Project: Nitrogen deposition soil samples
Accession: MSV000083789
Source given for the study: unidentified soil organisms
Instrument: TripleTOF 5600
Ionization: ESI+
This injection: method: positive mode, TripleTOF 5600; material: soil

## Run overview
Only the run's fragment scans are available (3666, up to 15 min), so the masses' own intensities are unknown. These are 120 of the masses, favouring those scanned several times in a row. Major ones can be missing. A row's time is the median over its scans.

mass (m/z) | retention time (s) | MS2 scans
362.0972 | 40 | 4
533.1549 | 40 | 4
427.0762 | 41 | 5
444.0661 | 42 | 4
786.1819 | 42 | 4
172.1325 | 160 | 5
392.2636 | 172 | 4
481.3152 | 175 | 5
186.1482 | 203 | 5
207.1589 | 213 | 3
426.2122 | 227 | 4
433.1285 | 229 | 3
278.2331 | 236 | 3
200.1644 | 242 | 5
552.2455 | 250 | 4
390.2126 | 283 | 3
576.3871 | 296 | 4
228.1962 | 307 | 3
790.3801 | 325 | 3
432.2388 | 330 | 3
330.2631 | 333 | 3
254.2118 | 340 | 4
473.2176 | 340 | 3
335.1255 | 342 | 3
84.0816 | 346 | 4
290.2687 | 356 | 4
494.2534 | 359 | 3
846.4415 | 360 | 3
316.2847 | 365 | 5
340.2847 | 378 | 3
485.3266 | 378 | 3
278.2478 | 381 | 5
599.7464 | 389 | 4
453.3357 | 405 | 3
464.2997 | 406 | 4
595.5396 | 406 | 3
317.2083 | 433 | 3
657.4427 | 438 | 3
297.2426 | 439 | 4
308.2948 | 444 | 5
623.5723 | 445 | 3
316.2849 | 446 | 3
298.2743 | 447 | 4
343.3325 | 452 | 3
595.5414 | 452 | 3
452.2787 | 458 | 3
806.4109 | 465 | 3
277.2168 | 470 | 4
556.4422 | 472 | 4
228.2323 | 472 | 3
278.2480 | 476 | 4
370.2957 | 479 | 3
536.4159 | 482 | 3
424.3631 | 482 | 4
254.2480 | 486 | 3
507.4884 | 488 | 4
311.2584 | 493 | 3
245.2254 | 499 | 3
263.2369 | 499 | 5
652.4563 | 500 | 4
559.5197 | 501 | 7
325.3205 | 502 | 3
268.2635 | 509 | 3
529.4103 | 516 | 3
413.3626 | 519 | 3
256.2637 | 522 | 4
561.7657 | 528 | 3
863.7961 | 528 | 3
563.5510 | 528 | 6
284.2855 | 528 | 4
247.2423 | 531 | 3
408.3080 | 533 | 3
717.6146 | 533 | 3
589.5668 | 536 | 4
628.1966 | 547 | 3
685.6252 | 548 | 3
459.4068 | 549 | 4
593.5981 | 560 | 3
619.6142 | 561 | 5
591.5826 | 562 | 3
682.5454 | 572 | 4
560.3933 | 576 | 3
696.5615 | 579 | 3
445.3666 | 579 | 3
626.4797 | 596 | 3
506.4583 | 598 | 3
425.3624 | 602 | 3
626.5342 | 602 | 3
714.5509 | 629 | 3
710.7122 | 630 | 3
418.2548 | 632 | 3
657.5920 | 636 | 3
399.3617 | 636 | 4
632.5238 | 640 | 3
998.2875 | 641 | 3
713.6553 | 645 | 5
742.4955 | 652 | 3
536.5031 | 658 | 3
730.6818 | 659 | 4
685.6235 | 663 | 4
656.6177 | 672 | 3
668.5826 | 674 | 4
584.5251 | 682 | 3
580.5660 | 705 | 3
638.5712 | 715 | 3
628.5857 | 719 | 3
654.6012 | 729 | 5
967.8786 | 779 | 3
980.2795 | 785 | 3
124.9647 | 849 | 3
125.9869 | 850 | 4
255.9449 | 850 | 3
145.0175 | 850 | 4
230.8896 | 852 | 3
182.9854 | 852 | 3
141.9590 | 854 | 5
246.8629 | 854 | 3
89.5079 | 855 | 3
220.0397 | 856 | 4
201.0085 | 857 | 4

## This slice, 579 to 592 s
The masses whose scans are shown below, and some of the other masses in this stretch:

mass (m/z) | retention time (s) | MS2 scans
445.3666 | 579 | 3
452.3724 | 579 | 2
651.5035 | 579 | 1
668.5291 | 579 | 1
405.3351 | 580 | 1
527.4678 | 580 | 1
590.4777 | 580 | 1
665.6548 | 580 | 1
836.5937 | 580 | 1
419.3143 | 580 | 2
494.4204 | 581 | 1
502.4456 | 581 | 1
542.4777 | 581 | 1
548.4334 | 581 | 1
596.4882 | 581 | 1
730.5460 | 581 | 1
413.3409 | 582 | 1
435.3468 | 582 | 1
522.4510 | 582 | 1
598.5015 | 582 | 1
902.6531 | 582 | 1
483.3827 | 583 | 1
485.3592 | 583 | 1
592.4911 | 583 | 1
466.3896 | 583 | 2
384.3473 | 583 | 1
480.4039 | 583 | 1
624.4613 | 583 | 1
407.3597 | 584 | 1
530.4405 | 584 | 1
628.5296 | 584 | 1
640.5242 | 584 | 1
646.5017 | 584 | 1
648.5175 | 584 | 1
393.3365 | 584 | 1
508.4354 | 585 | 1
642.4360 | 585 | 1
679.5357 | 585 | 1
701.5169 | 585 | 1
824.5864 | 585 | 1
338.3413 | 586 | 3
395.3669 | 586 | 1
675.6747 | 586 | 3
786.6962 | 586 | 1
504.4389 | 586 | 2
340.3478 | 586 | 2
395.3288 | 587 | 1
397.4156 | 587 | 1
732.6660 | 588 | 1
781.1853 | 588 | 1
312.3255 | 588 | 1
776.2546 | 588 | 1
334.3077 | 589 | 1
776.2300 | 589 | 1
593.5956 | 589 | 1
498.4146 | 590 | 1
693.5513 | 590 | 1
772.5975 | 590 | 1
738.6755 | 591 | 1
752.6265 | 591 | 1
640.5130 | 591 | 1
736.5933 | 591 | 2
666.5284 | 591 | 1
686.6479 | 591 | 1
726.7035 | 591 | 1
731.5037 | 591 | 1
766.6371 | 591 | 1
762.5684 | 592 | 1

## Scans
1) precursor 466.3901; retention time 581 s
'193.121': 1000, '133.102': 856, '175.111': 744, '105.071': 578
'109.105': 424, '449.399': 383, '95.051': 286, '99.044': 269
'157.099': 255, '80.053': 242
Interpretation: Best ion formula, uncertain: C28H52NO4+.
Peak formulas, by exact mass: 193.121 C12H17O2+ | 175.111 C12H15O+ | 133.102 C10H13+ | 99.044 C5H7O2+

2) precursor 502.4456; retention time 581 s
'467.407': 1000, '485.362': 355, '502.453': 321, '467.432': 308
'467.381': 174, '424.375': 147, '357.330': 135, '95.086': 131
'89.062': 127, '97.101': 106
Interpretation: Best ion formula, uncertain: C29H60NO5+.
Peak formulas, by exact mass: 502.453 C29H60NO5+ (precursor) | 467.407 C29H55O4+ loss of H2O + NH3 | 97.101 C7H13+ | 95.086 C7H11+

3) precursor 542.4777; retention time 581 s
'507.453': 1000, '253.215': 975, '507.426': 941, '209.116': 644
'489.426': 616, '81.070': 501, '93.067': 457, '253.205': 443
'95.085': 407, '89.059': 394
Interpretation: Best ion formula, uncertain: C32H64NO5+.
Peak formulas, by exact mass: 253.215 C16H29O2+ | 209.116 C12H17O3+ | 95.085 C7H11+ | 81.070 C6H9+

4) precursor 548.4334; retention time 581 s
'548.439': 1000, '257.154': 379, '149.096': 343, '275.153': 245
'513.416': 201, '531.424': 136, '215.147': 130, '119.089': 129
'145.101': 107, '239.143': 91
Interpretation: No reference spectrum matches. Ranked ion formulas (unconfirmed): C33H58NO5+ 0.22.

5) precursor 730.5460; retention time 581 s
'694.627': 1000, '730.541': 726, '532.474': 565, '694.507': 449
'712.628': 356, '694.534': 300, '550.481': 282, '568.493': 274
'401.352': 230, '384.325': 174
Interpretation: Best ion formula, uncertain: C40H76NO10+.

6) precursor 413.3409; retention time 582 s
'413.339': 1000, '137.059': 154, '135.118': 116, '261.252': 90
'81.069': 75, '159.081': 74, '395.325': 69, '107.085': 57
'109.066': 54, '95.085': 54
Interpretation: The ion is C28H45O2+.

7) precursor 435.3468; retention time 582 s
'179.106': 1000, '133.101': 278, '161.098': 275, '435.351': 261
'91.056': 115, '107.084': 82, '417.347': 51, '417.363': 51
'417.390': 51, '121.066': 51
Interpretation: Likely formula C27H46O4 ([M+H]+, ion C27H47O4+). This scan alone may not settle the call.
Possible structures for C27H46O4 [M+H]+ (probability): 3-O-palmitoylloliolide, CCCCCCCCCCCCCCCC(=O)OC1CC(C)(C)C2=CC(=O)OC2(C)C1 0.19 | none of these 0.81
Peak formulas, by exact mass: 435.351 C27H47O4+ (precursor) | 179.106 C11H15O2+ | 133.101 C10H13+

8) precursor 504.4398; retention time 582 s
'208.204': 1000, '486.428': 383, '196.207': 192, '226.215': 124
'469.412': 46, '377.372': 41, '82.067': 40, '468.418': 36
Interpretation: A weak lead: Cer 32:4;O2, C32H57NO3, [M+H]+.
Peak formulas, by exact mass: 486.428 C32H56NO2+ loss of H2O | 226.215 C14H28NO+ | 208.204 C14H26N+ | 196.207 C13H26N+

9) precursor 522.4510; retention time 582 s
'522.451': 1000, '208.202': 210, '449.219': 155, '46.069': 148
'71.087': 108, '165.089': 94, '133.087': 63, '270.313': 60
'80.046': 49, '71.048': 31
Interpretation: The ion is C32H60NO4+. This ion alone may not settle the call.

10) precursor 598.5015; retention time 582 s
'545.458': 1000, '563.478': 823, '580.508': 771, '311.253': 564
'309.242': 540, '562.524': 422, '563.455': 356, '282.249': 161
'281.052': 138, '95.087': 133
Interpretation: Best ion formula, uncertain: C35H68NO6+. This scan alone may not settle the call. Much of the strong signal is not assigned to this ion.

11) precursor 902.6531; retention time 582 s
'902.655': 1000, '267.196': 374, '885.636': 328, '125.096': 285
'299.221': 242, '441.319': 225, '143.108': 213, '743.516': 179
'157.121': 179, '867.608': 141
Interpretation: Best ion formula, uncertain: C49H92NO13+.
Peak formulas, by exact mass: 902.655 C49H92NO13+ (precursor) | 885.636 C49H89O13+ loss of NH3 | 743.516 C40H73NO11+• | 441.319 C25H45O6+ | 299.221 C17H31O4+ | 267.196 C16H27O3+ | 157.121 C9H17O2+ | 125.096 C8H13O+

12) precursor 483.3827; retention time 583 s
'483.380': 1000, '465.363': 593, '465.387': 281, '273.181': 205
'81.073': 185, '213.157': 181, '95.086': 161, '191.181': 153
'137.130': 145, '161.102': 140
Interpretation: Best ion formula, uncertain: C32H51O3+. This scan alone may not settle the call. Much of the strong signal is not assigned to this ion.

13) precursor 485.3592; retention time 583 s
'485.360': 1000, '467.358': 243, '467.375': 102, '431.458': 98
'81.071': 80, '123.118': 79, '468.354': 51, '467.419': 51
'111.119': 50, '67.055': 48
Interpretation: Best ion formula, uncertain: C29H50NaO4+. This ion alone may not settle the call.

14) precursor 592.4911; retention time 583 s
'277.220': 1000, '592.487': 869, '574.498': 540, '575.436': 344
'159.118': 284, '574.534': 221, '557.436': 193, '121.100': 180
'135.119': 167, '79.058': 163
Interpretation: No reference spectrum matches. Formula: undetermined. Fragments with one fitting formula: 159.118 C12H15+.

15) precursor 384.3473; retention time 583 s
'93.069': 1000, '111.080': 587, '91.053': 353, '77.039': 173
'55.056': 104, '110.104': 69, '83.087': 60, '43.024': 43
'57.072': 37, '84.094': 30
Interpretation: The ion is C23H46NO3+.
Peak formulas, by exact mass: 111.080 C7H11O+ | 93.069 C7H9+ | 91.053 C7H7+ | 77.039 C6H5+

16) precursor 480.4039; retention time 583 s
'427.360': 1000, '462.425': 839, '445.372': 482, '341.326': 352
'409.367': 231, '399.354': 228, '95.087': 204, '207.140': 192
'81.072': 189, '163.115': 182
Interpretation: Best ion formula, uncertain: C29H54NO4+. This scan alone may not settle the call.

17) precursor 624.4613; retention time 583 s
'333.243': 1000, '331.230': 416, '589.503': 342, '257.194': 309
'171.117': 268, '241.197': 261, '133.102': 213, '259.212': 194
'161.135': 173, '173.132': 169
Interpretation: Best ion formula, uncertain: C39H62NO5+.
Peak formulas, by exact mass: 333.243 C21H33O3+ | 331.230 C24H29N+• | 241.197 C18H25+ | 173.132 C13H17+ | 171.117 C13H15+ | 133.102 C10H13+

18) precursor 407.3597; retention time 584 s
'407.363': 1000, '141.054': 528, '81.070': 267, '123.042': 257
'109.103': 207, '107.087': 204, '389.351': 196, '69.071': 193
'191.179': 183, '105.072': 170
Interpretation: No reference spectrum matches. Formula: undetermined. Neutral losses: H2O to 389.351. Fragments with one fitting formula: 107.087 C8H11+, 81.070 C6H9+, 69.071 C5H9+.

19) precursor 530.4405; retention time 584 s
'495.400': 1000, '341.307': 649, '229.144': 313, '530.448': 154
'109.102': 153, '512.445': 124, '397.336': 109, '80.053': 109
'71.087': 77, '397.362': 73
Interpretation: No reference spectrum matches. Formula: undetermined. Fragments with one fitting formula: 109.102 C8H13+, 71.087 C5H11+.

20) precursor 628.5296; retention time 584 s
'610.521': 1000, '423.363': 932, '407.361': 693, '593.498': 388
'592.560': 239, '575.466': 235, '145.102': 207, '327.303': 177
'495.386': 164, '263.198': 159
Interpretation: Best ion formula, uncertain: C40H70NO4+.
Peak formulas, by exact mass: 610.521 C40H68NO3+ loss of H2O | 423.363 C30H47O+ | 327.303 C24H39+ | 145.102 C11H13+

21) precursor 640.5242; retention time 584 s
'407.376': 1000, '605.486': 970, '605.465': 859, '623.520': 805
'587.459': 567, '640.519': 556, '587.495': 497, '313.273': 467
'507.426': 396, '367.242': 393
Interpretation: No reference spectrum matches. Formula: undetermined. Neutral losses: H2O + NH3 to 605.486.

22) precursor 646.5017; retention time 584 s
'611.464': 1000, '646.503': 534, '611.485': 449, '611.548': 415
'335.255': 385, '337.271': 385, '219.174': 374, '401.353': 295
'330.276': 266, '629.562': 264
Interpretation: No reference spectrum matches. Formula: undetermined. Neutral losses: H2O + NH3 to 611.464.

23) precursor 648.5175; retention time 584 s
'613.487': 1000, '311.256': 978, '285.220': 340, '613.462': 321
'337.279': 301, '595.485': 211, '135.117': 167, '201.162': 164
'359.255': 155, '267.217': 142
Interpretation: Best ion formula, uncertain: C39H70NO6+.
Peak formulas, by exact mass: 613.487 C39H65O5+ loss of H2O + NH3 | 311.256 C19H35O3+ | 285.220 C20H29O+ | 135.117 C10H15+

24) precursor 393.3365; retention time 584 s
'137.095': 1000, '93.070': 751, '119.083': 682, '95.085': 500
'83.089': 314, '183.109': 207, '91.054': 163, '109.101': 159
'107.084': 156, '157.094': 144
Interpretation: The ion is C25H45O3+. This ion alone may not settle the call.

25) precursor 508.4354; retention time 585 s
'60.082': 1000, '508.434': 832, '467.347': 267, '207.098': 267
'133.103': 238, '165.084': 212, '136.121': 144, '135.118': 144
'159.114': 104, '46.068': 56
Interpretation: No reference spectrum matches. Formula: undetermined. Fragments with one fitting formula: 135.118 C10H15+, 60.082 C3H10N+.

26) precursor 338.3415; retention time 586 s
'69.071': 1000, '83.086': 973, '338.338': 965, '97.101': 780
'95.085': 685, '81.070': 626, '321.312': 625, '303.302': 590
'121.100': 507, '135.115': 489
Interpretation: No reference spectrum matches. Ranked ion formulas (unconfirmed): C22H44NO+ 0.89. Top candidate: [M+H]+ of C22H43NO. Assuming C22H44NO+: fragment formulas: 121.100 C9H13+, 97.101 C7H13+, 95.085 C7H11+, 83.086 C6H11+, 81.070 C6H9+, 69.071 C5H9+.

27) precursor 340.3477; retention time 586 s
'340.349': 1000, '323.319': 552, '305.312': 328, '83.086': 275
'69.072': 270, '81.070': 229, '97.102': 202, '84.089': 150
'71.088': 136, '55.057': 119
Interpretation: Best ion formula, uncertain: C22H44NO+. The selected precursor is its M+2 isotope peak.

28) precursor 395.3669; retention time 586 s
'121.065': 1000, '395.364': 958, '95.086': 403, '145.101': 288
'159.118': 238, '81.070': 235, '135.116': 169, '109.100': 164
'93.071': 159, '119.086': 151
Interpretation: The ion is C29H47+. This scan alone may not settle the call.

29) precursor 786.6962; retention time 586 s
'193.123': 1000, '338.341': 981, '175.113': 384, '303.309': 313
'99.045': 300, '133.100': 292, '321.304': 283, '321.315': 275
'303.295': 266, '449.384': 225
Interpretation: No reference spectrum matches. Formula: undetermined. Fragments with one fitting formula: 99.045 C5H7O2+.

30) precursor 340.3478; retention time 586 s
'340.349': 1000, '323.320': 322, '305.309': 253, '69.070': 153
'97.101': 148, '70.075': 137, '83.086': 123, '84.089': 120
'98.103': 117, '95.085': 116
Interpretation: Best ion formula, uncertain: C22H44NO+. The selected precursor is its M+2 isotope peak.

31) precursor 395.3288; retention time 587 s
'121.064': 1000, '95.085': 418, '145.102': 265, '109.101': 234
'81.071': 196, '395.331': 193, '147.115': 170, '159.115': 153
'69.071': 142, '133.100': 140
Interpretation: Likely formula C28H42O ([M+H]+, ion C28H43O+). Likely class: Steroids and steroid derivatives.
Possible structures for C28H42O [M+H]+ (probability): 24-methylenecholesta-1,4-dien-3-one, C=C(CCC(C)C1CCC2C3CCC4=CC(=O)C=CC4(C)C3CCC12C)C(C)C 0.18 | none of these 0.82
Peak formulas, by exact mass: 395.331 C28H43O+ (precursor) | 145.102 C11H13+ | 133.100 C10H13+ | 121.064 C8H9O+ | 109.101 C8H13+ | 95.085 C7H11+ | 81.071 C6H9+ | 69.071 C5H9+

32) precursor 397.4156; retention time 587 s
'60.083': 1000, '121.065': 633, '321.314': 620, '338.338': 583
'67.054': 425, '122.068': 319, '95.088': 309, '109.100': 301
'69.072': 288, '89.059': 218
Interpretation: Likely formula C25H52N2O ([M+H]+, ion C25H53N2O+).

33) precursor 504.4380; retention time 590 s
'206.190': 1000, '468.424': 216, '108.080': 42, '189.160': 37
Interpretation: Likely formula C32H57NO3 ([M+H]+, ion C32H58NO3+). This scan alone may not settle the call.
Peak formulas, by exact mass: 206.190 C14H24N+ | 108.080 C7H10N+

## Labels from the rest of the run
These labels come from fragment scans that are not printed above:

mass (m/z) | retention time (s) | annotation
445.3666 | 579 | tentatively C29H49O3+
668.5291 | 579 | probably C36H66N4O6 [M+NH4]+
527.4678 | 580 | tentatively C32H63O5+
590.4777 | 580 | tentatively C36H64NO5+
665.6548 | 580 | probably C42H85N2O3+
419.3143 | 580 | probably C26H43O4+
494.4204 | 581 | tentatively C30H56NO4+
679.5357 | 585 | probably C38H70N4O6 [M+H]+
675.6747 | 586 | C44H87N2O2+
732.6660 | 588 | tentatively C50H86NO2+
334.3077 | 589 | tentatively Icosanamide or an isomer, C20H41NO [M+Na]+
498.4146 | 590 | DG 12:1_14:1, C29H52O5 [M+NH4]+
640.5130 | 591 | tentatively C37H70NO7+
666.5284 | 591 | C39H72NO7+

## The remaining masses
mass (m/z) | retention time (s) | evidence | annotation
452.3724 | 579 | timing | probably [M+NH4]+ of the molecule that gives 435.3468 (C27H46O4)
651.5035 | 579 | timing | probably [M+H]+ of the molecule that gives 668.5291 (C36H66N4O6)
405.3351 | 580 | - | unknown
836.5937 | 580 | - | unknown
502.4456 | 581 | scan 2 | tentatively C29H60NO5+
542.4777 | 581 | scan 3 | tentatively C32H64NO5+
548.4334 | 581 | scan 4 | unknown
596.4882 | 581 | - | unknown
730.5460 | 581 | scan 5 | tentatively C40H76NO10+
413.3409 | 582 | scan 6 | probably C28H45O2+
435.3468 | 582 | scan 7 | probably C27H46O4 [M+H]+
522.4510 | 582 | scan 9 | probably C32H60NO4+
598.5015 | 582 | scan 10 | tentatively C35H68NO6+ (the spectrum may be mixed)
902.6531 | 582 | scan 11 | tentatively C49H92NO13+
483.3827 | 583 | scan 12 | tentatively C32H51O3+ (the spectrum may be mixed)
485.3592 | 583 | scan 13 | tentatively C29H50NaO4+
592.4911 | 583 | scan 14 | unknown
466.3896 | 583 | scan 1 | tentatively C28H52NO4+
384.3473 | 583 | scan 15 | C23H46NO3+
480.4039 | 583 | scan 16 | tentatively C29H54NO4+
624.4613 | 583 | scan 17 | tentatively C39H62NO5+
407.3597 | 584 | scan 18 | unknown
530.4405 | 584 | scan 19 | unknown
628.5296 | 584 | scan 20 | tentatively C40H70NO4+
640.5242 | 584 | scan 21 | unknown
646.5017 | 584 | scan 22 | unknown
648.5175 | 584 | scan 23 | tentatively C39H70NO6+
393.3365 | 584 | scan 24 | probably C25H45O3+
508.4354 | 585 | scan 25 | unknown
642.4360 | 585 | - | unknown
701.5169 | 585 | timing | probably [M+Na]+ of the molecule that gives 679.5357 (C38H70N4O6)
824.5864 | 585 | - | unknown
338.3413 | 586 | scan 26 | unknown
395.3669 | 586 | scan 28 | probably C29H47+
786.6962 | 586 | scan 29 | unknown
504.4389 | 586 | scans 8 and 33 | tentatively Cer 32:4;O2, C32H57NO3 [M+H]+
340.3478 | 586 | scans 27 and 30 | perhaps an isotope peak of C22H44NO+
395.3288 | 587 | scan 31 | probably C28H42O [M+H]+
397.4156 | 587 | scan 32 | probably C25H52N2O [M+H]+
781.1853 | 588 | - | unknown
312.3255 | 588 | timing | probably [M+H]+ of the molecule that gives 334.3077 (tentatively Icosanamide or an isomer)
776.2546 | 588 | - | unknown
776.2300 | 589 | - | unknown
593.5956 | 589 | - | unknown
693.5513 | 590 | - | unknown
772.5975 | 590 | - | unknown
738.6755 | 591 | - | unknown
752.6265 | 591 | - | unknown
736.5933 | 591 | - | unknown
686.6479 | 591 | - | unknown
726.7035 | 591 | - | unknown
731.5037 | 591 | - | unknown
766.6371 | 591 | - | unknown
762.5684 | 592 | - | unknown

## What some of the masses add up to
- At 579 s, 2 masses probably come from one molecule, C36H66N4O6: 668.5291 [M+NH4]+ and 651.5035 [M+H]+.
- At 582 s, 2 masses probably come from one molecule, C27H46O4: 435.3468 [M+H]+ and 452.3724 [M+NH4]+.
- At 585 s, 2 masses probably come from one molecule, C38H70N4O6: 679.5357 [M+H]+ and 701.5169 [M+Na]+.
- At 589 s, 2 masses probably come from one molecule, tentatively Icosanamide or an isomer (C20H41NO): 334.3077 [M+Na]+ and 312.3255 [M+H]+.